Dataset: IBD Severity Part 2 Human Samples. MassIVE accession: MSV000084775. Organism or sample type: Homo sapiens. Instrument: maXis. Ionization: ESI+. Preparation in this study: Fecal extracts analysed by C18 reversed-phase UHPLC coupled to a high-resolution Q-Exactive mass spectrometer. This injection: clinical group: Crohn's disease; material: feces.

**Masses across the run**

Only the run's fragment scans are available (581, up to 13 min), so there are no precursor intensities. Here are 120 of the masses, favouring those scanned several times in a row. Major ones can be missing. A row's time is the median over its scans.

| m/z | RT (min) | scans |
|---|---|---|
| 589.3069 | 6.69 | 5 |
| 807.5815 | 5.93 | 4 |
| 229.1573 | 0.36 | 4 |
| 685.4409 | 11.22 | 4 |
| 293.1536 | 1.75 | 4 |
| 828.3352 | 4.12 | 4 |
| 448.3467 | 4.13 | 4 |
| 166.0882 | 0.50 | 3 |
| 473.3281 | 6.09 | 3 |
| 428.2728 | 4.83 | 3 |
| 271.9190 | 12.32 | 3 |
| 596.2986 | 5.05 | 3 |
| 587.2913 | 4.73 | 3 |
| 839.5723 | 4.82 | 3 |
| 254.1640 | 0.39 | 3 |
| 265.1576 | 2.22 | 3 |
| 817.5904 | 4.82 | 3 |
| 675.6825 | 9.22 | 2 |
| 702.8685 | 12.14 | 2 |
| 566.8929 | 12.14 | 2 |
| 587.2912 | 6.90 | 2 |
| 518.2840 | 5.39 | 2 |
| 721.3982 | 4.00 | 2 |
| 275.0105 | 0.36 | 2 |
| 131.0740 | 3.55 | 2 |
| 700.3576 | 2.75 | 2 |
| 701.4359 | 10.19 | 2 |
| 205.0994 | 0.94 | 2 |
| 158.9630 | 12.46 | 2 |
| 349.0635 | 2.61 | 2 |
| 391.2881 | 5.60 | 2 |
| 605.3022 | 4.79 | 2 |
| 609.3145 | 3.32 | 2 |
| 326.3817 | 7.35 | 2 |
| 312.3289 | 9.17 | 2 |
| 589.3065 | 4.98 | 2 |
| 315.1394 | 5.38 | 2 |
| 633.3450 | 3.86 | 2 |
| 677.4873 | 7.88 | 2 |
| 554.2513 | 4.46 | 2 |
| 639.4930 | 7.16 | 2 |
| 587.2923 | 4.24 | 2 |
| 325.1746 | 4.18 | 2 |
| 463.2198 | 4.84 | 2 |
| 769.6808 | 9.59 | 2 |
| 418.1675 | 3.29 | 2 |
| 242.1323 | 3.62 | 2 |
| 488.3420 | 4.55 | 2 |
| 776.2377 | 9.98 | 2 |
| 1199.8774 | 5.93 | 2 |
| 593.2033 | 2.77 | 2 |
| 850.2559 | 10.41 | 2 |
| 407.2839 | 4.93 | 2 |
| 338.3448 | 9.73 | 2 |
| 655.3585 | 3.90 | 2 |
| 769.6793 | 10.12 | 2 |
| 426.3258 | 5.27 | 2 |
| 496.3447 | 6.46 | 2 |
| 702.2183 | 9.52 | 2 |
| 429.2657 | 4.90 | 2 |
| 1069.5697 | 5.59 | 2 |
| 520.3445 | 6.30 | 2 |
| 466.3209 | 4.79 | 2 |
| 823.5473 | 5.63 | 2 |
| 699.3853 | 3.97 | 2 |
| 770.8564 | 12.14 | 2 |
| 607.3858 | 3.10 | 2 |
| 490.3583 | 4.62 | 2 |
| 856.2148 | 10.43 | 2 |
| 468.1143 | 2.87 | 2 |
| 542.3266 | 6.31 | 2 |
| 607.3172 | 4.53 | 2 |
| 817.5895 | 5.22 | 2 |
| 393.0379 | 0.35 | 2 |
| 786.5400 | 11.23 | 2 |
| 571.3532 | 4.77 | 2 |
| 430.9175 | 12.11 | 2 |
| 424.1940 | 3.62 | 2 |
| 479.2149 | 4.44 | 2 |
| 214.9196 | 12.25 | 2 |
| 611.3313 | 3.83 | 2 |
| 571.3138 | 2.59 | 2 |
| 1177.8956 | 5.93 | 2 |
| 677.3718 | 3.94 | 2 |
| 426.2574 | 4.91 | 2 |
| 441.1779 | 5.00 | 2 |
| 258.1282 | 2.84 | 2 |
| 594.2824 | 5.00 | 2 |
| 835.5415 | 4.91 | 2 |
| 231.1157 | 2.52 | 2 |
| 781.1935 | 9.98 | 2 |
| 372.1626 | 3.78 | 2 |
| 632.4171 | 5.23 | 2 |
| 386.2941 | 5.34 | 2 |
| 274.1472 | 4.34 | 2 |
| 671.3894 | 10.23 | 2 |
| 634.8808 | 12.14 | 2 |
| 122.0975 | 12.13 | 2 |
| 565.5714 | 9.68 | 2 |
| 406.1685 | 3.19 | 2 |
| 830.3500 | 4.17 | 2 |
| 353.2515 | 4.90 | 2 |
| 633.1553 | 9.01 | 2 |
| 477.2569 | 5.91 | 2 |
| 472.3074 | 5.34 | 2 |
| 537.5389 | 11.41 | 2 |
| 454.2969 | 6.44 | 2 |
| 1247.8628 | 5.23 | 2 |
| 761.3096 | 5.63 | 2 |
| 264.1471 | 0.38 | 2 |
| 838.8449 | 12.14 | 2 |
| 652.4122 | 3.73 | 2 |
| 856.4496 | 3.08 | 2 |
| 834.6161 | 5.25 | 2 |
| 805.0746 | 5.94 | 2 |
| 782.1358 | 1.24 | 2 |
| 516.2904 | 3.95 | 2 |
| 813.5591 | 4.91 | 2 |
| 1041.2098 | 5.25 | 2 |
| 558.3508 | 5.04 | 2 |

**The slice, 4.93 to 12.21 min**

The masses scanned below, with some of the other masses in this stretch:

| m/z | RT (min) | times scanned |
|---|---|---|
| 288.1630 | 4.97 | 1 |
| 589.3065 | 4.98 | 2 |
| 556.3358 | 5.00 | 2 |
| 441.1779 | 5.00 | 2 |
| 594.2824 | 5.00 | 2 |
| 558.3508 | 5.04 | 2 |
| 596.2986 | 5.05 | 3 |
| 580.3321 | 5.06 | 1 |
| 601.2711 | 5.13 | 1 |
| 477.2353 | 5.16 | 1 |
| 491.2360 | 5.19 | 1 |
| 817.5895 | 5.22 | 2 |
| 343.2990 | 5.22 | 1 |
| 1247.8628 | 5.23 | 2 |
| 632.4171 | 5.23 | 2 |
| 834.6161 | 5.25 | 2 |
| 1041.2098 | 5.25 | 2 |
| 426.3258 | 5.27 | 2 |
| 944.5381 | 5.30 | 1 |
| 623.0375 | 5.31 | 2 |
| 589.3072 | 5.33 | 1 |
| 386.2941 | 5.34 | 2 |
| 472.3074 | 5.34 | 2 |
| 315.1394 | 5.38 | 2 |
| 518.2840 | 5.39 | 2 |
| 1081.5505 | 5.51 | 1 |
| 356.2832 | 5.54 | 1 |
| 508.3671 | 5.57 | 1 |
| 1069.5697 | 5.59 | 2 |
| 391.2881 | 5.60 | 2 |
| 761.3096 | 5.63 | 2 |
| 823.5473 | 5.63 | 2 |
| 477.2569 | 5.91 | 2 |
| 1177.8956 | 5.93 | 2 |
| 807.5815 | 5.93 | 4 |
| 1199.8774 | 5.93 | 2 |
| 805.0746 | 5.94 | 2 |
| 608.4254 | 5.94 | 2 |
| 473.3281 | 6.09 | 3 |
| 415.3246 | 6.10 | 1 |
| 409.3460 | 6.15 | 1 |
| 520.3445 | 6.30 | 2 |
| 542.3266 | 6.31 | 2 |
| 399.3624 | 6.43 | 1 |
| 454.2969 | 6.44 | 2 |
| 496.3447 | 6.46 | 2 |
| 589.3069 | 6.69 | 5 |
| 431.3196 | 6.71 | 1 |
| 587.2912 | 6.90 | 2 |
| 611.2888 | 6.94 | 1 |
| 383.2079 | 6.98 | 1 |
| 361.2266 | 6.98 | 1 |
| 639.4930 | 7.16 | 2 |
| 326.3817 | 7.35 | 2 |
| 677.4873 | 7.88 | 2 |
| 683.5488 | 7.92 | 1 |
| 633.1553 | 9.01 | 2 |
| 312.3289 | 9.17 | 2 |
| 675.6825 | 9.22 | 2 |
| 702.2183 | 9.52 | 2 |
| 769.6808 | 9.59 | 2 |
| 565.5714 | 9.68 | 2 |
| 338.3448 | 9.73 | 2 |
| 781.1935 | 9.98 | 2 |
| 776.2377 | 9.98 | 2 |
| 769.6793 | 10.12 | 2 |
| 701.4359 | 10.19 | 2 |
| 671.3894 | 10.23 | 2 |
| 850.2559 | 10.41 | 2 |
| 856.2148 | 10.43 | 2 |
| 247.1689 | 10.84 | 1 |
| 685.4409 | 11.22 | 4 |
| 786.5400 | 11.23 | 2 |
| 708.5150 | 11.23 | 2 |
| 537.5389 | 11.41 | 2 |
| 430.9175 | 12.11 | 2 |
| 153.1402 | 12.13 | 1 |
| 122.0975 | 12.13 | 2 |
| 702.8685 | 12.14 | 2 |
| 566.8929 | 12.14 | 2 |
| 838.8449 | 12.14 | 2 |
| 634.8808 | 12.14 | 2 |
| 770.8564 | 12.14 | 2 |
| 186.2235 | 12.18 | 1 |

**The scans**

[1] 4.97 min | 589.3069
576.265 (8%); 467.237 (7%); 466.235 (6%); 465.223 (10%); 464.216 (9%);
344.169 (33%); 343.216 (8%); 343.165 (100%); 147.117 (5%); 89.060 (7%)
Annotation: Ion formula probably C33H41N4O6+. (p = 0.64). Likely class: Tetrapyrroles and derivatives.
Peak formulas, by exact mass: 147.117 = C11H15+ | 343.165 = C19H23N2O4+ | 466.235 = C26H32N3O5+
Ranked candidates for C33H40N4O6 [M+H]+: 50% C=CC1=C(C)C(CC2=NC(=Cc3[nH]c(CC4NC(=O)C(C)=C4CC)c(C)c3CCC(=O)O)C(CCC(=O)O)=C2C)NC1=O | 50% something else

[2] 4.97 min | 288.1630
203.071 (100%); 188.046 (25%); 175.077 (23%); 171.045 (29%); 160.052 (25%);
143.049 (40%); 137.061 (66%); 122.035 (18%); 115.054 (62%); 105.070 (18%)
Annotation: Ion formula C17H22NO3+; adduct and structure open. (p = 1.00). Likely class: Phenols.
Peak formulas, by exact mass: 105.070 = C8H9+ | 115.054 = C9H7+ | 137.061 = C8H9O2+ | 143.049 = C10H7O+ | 160.052 = C10H8O2+• | 171.045 = C11H7O2+ | 175.077 = C11H11O2+ | 203.071 = C12H11O3+ (loss of C5H11N)

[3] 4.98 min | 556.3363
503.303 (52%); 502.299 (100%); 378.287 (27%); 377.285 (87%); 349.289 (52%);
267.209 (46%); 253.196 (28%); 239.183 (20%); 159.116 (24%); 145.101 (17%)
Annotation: Likely formula C29H49NO7S ([M+H]+, ion C29H50NO7S+). (p = 0.73). Likely class: Steroids and steroid derivatives.
Peak formulas, by exact mass: 145.101 = C11H13+ | 239.183 = C15H27S+ | 253.196 = C19H25+ | 349.289 = C26H37+ | 377.285 = C27H37O+ | 502.299 = C29H44NO4S+ (loss of 3 H2O) | 503.303 = C26H47O7S+ (loss of C3H3N)
Ranked candidates for C29H49NO7S [M+H]+: 12% CC(=CCCC(C)C1CCC2C3C(O)CC4CC(O)CCC4(C)C3CC(O)C12C)C(=O)NCCS(=O)(=O)O (in silico) | 88% something else

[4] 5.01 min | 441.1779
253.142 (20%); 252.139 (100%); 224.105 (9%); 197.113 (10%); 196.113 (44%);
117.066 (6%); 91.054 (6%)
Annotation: Fragments with one fitting formula: 117.066 C4H9N2O2+, 91.054 C7H7+.

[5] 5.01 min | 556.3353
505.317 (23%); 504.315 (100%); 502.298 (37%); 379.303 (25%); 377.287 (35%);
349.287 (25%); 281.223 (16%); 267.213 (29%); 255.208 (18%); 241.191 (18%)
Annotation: Ion formula C29H50NO7S+; adduct and structure open.

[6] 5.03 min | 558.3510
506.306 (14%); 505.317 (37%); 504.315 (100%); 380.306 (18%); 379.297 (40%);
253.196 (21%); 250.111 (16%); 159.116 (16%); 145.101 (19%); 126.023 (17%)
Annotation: [M+H]+ of C29H51NO7S; a weak lead is CC(CCCC(C)C1CCC2C3C(O)CC4CC(O)CCC4(C)C3CC(O)C12C)C(=O)NCCS(=O)(=O)O or something close to it. (p = 0.51). Likely class: Steroids and steroid derivatives. A better scan would help confirm this.
Peak formulas, by exact mass: 145.101 = C11H13+ | 159.116 = C12H15+ | 250.111 = C10H20NO4S+ | 253.196 = C19H25+ | 504.315 = C29H46NO4S+ (loss of 3 H2O) | 506.306 = C29H46O5S+•
Ranked candidates for C29H51NO7S [M+H]+: 24% CC(CCCC(C)C1CCC2C3C(O)CC4CC(O)CCC4(C)C3CC(O)C12C)C(=O)NCCS(=O)(=O)O | 5% CC(CCCC(C)C1C(O)CC2C3C(O)CC4CC(O)CCC4(C)C3CCC21C)C(=O)NCCS(=O)(=O)O (in silico) | 5% CC(CCCC(C)C1CCC2C3C(O)CC4CC(O)CC(O)C4(C)C3CCC12C)C(=O)NCCS(=O)(=O)O | 66% something else

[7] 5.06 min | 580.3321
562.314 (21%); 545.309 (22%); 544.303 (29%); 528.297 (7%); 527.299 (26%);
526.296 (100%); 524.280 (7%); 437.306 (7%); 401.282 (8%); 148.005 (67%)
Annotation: Comes out with scan 6, and together they fit one molecule, C29H51NO7S, as [M+H]+ there and [M+Na]+ here. So this ion is probably C29H51NNaO7S+.
Peak formulas, by exact mass: 148.005 = C2H7NNaO3S+ | 437.306 = C24H46NaO3S+ | 528.297 = C25H47NNaO7S+ (loss of C4H4)

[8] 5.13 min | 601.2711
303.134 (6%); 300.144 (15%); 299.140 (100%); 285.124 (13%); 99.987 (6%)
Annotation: Likely formula C33H36N4O7 ([M+H]+, ion C33H37N4O7+). (p = 0.92). Likely class: Tetrapyrroles and derivatives.
Peak formulas, by exact mass: 285.124 = C16H17N2O3+ | 299.140 = C17H19N2O3+ | 303.134 = C16H19N2O4+

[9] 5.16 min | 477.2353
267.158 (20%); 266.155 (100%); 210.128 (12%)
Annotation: [M+H]+ of C29H33ClN2O2: Loperamide, CN(C)C(=O)C(CCN1CCC(O)(c2ccc(Cl)cc2)CC1)(c1ccccc1)c1ccccc1. (p = 1.00). Likely class: Benzene and substituted derivatives.
Peak formulas, by exact mass: 210.128 = C15H16N+ | 266.155 = C18H20NO+
Ranked candidates for C29H33ClN2O2 [M+H]+: 100% Loperamide, CN(C)C(=O)C(CCN1CCC(O)(c2ccc(Cl)cc2)CC1)(c1ccccc1)c1ccccc1 | 0% something else

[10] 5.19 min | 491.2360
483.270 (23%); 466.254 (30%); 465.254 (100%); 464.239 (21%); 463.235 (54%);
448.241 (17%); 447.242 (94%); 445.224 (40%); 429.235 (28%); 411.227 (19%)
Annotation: Neutral losses: CO2 to 447.242.

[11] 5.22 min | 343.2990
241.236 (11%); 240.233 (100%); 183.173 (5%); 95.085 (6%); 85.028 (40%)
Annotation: Lauramidopropyl betaine, CCCCCCCCCCCC(=O)NCCC[N+](C)(C)CC(=O)[O-] or a close isomer (C19H39N2O3, [M]+). (p = 0.97). Likely class: Carboxylic acids and derivatives.
Peak formulas, by exact mass: 85.028 = C4H5O2+ | 95.085 = C7H11+ | 240.233 = C15H30NO+

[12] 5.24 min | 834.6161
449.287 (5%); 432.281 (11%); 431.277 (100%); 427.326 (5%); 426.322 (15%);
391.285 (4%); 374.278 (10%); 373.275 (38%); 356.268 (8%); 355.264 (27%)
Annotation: Ion formula C48H84NO10+; adduct and structure open.

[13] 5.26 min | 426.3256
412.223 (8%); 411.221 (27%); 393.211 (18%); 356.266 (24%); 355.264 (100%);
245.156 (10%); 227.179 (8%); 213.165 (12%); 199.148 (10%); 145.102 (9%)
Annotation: cholic acid, CC(CCC(=O)O)C1CCC2C3C(O)CC4CC(O)CCC4(C)C3CC(O)C12C or a close isomer (C24H40O5, [M+NH4]+). (p = 0.99). Likely class: Steroids and steroid derivatives.
Peak formulas, by exact mass: 145.102 = C11H13+ | 199.148 = C15H19+ | 213.165 = C16H21+ | 227.179 = C17H23+ | 355.264 = C24H35O2+
Ranked candidates for C24H40O5 [M+NH4]+: 42% cholic acid, CC(CCC(=O)O)C1CCC2C3C(O)CC4CC(O)CCC4(C)C3CC(O)C12C | 6% CC(CCC(=O)O)C1C(O)CC2C3C(O)CC4CCCCC4(C)C3CC(O)C21C | 6% CC(CCC(=O)O)C1CC(O)C2C3CCC4CC(O)CCC4(C)C3C(O)CC12C | 5% avicholic acid, CC(CCC(=O)O)C1C(O)CC2C3C(O)CC4CC(O)CCC4(C)C3CCC21C | 3% CC(CCC(=O)O)C1CCC2C3C(O)CC4CC(O)CCC4(C)C3C(O)CC12C | 38% something else

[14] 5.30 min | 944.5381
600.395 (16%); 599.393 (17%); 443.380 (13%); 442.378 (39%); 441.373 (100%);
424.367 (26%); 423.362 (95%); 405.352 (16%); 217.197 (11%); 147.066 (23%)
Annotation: Unassigned.

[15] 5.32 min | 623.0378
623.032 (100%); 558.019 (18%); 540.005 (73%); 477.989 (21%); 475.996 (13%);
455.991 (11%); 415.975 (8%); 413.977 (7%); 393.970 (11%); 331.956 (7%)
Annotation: Reads as inorganic or metal-containing ion. (p = 0.80)

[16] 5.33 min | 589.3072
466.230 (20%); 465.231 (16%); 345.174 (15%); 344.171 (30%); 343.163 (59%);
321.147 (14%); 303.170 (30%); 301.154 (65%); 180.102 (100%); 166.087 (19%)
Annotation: Likely formula C33H40N4O6 ([M+H]+, ion C33H41N4O6+). (p = 0.92). Likely class: Tetrapyrroles and derivatives.
Peak formulas, by exact mass: 166.087 = C9H12NO2+ | 180.102 = C10H14NO2+ | 301.154 = C17H21N2O3+ | 303.170 = C17H23N2O3+ | 321.147 = C19H19N3O2+• | 343.163 = C14H23N4O6+ | 344.171 = C14H24N4O6+• | 465.231 = C31H31NO3+•
Ranked candidates for C33H40N4O6 [M+H]+: 40% C=CC1=C(C)C(Cc2[nH]c(Cc3[nH]c(CC4NC(=O)C(C)=C4C=C)c(C)c3CCC(=O)O)c(CCC(=O)O)c2C)NC1=O | 3% C=CC1=C(C)C(Cc2[nH]c(Cc3[nH]c(CC4NC(=O)C(C=C)=C4C)c(C)c3CCC(=O)O)c(CCC(=O)O)c2C)NC1=O (in silico) | 57% something else

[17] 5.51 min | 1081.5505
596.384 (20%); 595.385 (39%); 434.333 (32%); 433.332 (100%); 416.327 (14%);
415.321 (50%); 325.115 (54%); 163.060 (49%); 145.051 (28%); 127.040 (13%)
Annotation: Ion formula C51H85O24+; adduct and structure open. (p = 0.99). Likely class: Steroids and steroid derivatives.
Peak formulas, by exact mass: 127.040 = C6H7O3+ | 145.051 = C6H9O4+ | 163.060 = C6H11O5+ | 415.321 = C27H43O3+ | 433.332 = C27H45O4+ | 595.385 = C33H55O9+

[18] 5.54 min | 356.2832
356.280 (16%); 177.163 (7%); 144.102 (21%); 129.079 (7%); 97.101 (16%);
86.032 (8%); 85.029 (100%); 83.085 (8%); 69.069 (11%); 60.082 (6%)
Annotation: Likely formula C20H37NO4 ([M+H]+, ion C20H38NO4+). (p = 0.91). Likely class: Fatty Acyls.
Peak formulas, by exact mass: 69.069 = C5H9+ | 83.085 = C6H11+ | 85.029 = C4H5O2+ | 97.101 = C7H13+ | 144.102 = C7H14NO2+ | 177.163 = C13H21+ | 356.280 = C20H38NO4+ (precursor)

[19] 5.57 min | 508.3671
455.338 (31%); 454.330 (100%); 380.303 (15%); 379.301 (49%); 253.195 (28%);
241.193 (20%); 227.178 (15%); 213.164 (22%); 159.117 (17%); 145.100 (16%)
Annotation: Ion formula C29H50NO6+; adduct and structure open. (p = 1.00). Likely class: Steroids and steroid derivatives.
Peak formulas, by exact mass: 159.117 = C12H15+ | 213.164 = C16H21+ | 253.195 = C19H25+ | 379.301 = C27H39O+ | 454.330 = C26H46O6+• | 455.338 = C26H47O6+ (loss of C3H3N)

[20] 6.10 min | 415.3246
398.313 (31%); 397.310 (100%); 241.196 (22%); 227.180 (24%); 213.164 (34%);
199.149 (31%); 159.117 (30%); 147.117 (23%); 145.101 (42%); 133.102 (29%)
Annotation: Ion formula C27H43O3+; adduct and structure open. (p = 1.00). Likely class: Steroids and steroid derivatives.
Peak formulas, by exact mass: 133.102 = C10H13+ | 145.101 = C11H13+ | 147.117 = C11H15+ | 159.117 = C12H15+ | 199.149 = C15H19+ | 213.164 = C16H21+ | 227.180 = C17H23+ | 241.196 = C18H25+ | 397.310 = C27H41O2+ (loss of H2O)

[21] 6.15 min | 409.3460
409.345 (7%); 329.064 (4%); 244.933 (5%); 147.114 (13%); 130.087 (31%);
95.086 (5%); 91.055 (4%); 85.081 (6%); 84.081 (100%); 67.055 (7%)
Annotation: Lipid FA 18:2 amide of lysine (C24H44N2O3, [M+H]+), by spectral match. Compound class: N-acyl amide.
Peak formulas, by exact mass: 67.055 = C5H7+ | 84.081 = C5H10N+ | 95.086 = C7H11+ | 130.087 = C6H12NO2+ | 147.114 = C6H15N2O2+ | 409.345 = C24H45N2O3+ (precursor)

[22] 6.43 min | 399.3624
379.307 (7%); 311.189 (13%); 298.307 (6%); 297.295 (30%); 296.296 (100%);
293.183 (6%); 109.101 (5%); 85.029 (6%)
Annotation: [M+H]+ of C23H46N2O3; probably pendecamaine, CCCCCCCCCCCCCCCC(=O)NCCC[N+](C)(C)CC(=O)[O-] or a near isomer. (p = 0.79). Likely class: Carboxylic acids and derivatives.
Peak formulas, by exact mass: 85.029 = C4H5O2+ | 109.101 = C8H13+ | 296.296 = C19H38NO+

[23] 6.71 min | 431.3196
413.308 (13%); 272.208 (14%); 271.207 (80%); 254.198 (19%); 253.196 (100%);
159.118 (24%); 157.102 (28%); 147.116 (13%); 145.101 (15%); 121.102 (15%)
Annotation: Likely formula C27H42O4 ([M+H]+, ion C27H43O4+). (p = 0.96). Likely class: Steroids and steroid derivatives.
Peak formulas, by exact mass: 121.102 = C9H13+ | 145.101 = C11H13+ | 147.116 = C11H15+ | 157.102 = C12H13+ | 159.118 = C12H15+ | 253.196 = C19H25+ | 271.207 = C19H27O+

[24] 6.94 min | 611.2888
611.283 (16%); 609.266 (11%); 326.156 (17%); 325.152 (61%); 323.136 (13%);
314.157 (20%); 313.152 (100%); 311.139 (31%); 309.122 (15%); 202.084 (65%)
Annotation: Likely formula C33H40N4O6 ([M+Na]+, ion C33H40N4NaO6+). (p = 0.97). Likely class: Tetrapyrroles and derivatives.
Peak formulas, by exact mass: 202.084 = C10H13NNaO2+ | 309.122 = C16H18N2NaO3+ | 311.139 = C18H19N2O3+ | 611.283 = C33H40N4NaO6+ (precursor)
Ranked candidates for C33H40N4O6 [M+Na]+: 28% C=CC1=C(C)C(Cc2[nH]c(Cc3[nH]c(CC4NC(=O)C(C)=C4C=C)c(C)c3CCC(=O)O)c(CCC(=O)O)c2C)NC1=O | 72% something else

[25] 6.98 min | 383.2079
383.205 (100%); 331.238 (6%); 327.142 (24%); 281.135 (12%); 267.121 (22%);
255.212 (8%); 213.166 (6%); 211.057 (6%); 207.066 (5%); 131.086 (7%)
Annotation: Tentatively Tributyl citrate, CCCCOC(=O)CC(O)(CC(=O)OCCCC)C(=O)OCCCC (C18H32O7, [M+Na]+). (p = 0.65). Likely class: Carboxylic acids and derivatives.
Peak formulas, by exact mass: 131.086 = C10H11+ | 207.066 = C11H11O4+ | 267.121 = C12H20NaO5+ | 327.142 = C14H24NaO7+ (loss of C4H8) | 383.205 = C18H32NaO7+ (precursor)
Ranked candidates for C18H32O7 [M+Na]+: 65% Tributyl citrate, CCCCOC(=O)CC(O)(CC(=O)OCCCC)C(=O)OCCCC | 18% tris(2-methylpropyl) 2-hydroxypropane-1,2,3-tricarboxylate, CC(C)COC(=O)CC(O)(CC(=O)OCC(C)C)C(=O)OCC(C)C | 17% something else

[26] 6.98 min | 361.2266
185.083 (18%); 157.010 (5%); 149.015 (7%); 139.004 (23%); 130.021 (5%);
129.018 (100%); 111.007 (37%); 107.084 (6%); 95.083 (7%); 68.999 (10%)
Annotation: Comes out with scan 25, and together they fit one molecule, C18H32O7, as [M+Na]+ there and [M+H]+ here. Tentatively Tributyl citrate, CCCCOC(=O)CC(O)(CC(=O)OCCCC)C(=O)OCCCC (C18H32O7, [M+H]+). (p = 0.61). Likely class: Carboxylic acids and derivatives. This ion alone may not settle the call.
Peak formulas, by exact mass: 129.018 = C5H5O4+

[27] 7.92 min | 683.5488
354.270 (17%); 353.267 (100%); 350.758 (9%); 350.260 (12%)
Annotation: Ion formula C38H76NaO8+; adduct and structure open. (p = 0.99).
Peak formulas, by exact mass: 353.267 = C19H38NaO4+

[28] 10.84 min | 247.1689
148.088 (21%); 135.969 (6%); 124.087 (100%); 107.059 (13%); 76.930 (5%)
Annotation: Ion formula C12H19N6+; adduct and structure open. (p = 1.00).
Peak formulas, by exact mass: 124.087 = C6H10N3+ | 148.088 = C8H10N3+ (loss of C4H9N3)

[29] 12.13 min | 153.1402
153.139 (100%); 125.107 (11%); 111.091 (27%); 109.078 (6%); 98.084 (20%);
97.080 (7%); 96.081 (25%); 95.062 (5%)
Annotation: Ion formula C9H17N2+; adduct and structure open. (p = 1.00). Likely class: Azepanes.
Peak formulas, by exact mass: 96.081 = C6H10N+ (loss of C3H7N) | 111.091 = C6H11N2+ (loss of C3H6) | 125.107 = C7H13N2+ (loss of C2H4) | 153.139 = C9H17N2+ (precursor)

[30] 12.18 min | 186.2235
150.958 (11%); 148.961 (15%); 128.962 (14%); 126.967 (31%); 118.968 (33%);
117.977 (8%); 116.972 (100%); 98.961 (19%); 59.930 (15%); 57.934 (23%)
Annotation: Ion formula probably C12H28N+. May be an in-source fragment. Much of the strong signal is not assigned to this ion.

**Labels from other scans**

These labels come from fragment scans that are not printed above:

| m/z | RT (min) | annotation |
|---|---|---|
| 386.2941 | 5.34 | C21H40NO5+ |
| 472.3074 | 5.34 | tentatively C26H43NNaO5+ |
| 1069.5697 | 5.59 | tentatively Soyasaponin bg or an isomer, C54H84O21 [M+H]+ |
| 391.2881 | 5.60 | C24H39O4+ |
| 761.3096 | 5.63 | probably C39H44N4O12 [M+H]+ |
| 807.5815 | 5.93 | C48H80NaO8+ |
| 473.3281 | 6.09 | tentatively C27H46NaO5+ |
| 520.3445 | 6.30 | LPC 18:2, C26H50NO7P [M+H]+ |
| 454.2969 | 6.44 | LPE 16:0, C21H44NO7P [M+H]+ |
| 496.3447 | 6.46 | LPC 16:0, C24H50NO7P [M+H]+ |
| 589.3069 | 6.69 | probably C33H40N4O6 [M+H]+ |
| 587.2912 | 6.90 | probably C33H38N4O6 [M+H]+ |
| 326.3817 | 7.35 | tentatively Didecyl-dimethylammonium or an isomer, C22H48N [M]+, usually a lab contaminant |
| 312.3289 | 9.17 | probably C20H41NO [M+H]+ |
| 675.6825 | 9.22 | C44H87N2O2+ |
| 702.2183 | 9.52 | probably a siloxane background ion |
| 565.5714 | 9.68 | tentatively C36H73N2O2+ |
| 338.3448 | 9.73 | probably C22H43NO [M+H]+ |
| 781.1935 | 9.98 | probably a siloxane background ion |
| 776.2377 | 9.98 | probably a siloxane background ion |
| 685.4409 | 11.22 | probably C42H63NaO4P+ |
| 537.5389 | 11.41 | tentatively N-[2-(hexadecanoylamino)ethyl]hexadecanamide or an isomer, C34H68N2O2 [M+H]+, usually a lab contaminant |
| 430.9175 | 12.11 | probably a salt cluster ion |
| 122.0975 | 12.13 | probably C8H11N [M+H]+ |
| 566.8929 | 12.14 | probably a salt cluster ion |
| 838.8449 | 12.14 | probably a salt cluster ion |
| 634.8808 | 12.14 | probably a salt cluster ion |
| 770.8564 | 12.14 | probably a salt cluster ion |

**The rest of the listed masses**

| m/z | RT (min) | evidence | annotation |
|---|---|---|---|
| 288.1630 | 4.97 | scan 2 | C17H22NO3+ |
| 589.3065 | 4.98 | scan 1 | tentatively C33H41N4O6+ |
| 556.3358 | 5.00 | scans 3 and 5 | probably C29H49NO7S [M+H]+ |
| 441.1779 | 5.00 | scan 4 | unknown |
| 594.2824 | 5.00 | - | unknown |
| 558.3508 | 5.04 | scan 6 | tentatively CC(CCCC(C)C1CCC2C3C(O)CC4CC(O)CCC4(C)C3CC(O)C12C)C(=O)NCCS(=O)(=O)O or an isomer, C29H51NO7S [M+H]+ |
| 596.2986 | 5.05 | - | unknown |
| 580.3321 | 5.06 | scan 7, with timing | probably [M+Na]+ of the molecule that gives 558.3508 (C29H51NO7S) |
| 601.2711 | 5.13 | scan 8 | probably C33H36N4O7 [M+H]+ |
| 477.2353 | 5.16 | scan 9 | Loperamide, C29H33ClN2O2 [M+H]+ |
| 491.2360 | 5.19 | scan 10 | unknown |
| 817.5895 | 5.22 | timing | probably [2M+H]+ of the molecule that gives 426.3258 (cholic acid or an isomer) |
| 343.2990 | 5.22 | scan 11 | Lauramidopropyl betaine or an isomer, C19H39N2O3 [M]+, usually a lab contaminant |
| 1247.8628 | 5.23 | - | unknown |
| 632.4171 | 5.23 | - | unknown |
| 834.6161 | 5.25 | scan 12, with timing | probably [2M+NH4]+ of the molecule that gives 426.3258 (cholic acid or an isomer) |
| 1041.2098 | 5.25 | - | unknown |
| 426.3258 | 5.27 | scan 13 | cholic acid or an isomer, C24H40O5 [M+NH4]+ |
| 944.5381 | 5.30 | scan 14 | unknown |
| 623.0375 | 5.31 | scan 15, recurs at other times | probably an inorganic or metal-containing ion (perhaps background, or a peak's tail) |
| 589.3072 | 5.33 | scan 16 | probably C33H40N4O6 [M+H]+ |
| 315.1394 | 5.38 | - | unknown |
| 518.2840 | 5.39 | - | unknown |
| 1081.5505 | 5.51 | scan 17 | C51H85O24+ |
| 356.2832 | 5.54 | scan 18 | probably C20H37NO4 [M+H]+ |
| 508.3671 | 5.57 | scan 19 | C29H50NO6+ |
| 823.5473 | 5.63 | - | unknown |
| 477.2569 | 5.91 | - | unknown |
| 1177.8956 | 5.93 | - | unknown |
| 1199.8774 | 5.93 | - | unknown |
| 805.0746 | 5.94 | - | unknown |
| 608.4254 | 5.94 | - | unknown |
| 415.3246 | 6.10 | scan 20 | C27H43O3+ |
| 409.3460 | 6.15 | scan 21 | putatively FA 18:2 amide of lysine, C24H44N2O3 [M+H]+ |
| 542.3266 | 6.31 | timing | probably [M+Na]+ of the molecule that gives 520.3445 (LPC 18:2) |
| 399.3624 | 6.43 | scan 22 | likely pendecamaine or an isomer, C23H46N2O3 [M+H]+, usually a lab contaminant |
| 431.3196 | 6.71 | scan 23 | probably C27H42O4 [M+H]+ |
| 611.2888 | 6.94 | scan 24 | probably C33H40N4O6 [M+Na]+ |
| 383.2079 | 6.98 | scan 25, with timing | probably [M+Na]+ of the molecule that gives 361.2266 (tentatively Tributyl citrate), usually a lab contaminant |
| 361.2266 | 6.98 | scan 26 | tentatively Tributyl citrate, C18H32O7 [M+H]+, usually a lab contaminant |
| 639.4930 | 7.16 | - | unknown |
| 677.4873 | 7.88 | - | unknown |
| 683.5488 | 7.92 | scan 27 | C38H76NaO8+ |
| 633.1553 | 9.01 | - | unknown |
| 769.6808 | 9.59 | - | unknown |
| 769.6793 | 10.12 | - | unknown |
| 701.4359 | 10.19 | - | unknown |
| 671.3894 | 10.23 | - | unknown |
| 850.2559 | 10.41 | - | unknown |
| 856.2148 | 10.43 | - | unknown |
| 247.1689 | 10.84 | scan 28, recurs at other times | C12H19N6+ (perhaps background, or a peak's tail) |
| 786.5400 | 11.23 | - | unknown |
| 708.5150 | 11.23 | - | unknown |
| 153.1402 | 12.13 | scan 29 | C9H17N2+ |
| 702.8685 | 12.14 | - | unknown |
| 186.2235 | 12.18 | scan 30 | tentatively C12H28N+ (the spectrum may be mixed) |

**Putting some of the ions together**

- At 5.04 min, 2 masses probably come from one molecule, tentatively CC(CCCC(C)C1CCC2C3C(O)CC4CC(O)CCC4(C)C3CC(O)C12C)C(=O)NCCS(=O)(=O)O or an isomer (C29H51NO7S): 558.3508 [M+H]+ and 580.3321 [M+Na]+.
- At 5.27 min, 3 masses probably come from one molecule, cholic acid or an isomer (C24H40O5): 426.3258 [M+NH4]+, 817.5895 [2M+H]+ and 834.6161 [2M+NH4]+.
- At 6.30 min, 2 masses probably come from one molecule, LPC 18:2 (C26H50NO7P): 520.3445 [M+H]+ and 542.3266 [M+Na]+.
- At 6.98 min, 2 masses probably come from one molecule, tentatively Tributyl citrate (C18H32O7), usually a lab contaminant: 361.2266 [M+H]+ and 383.2079 [M+Na]+.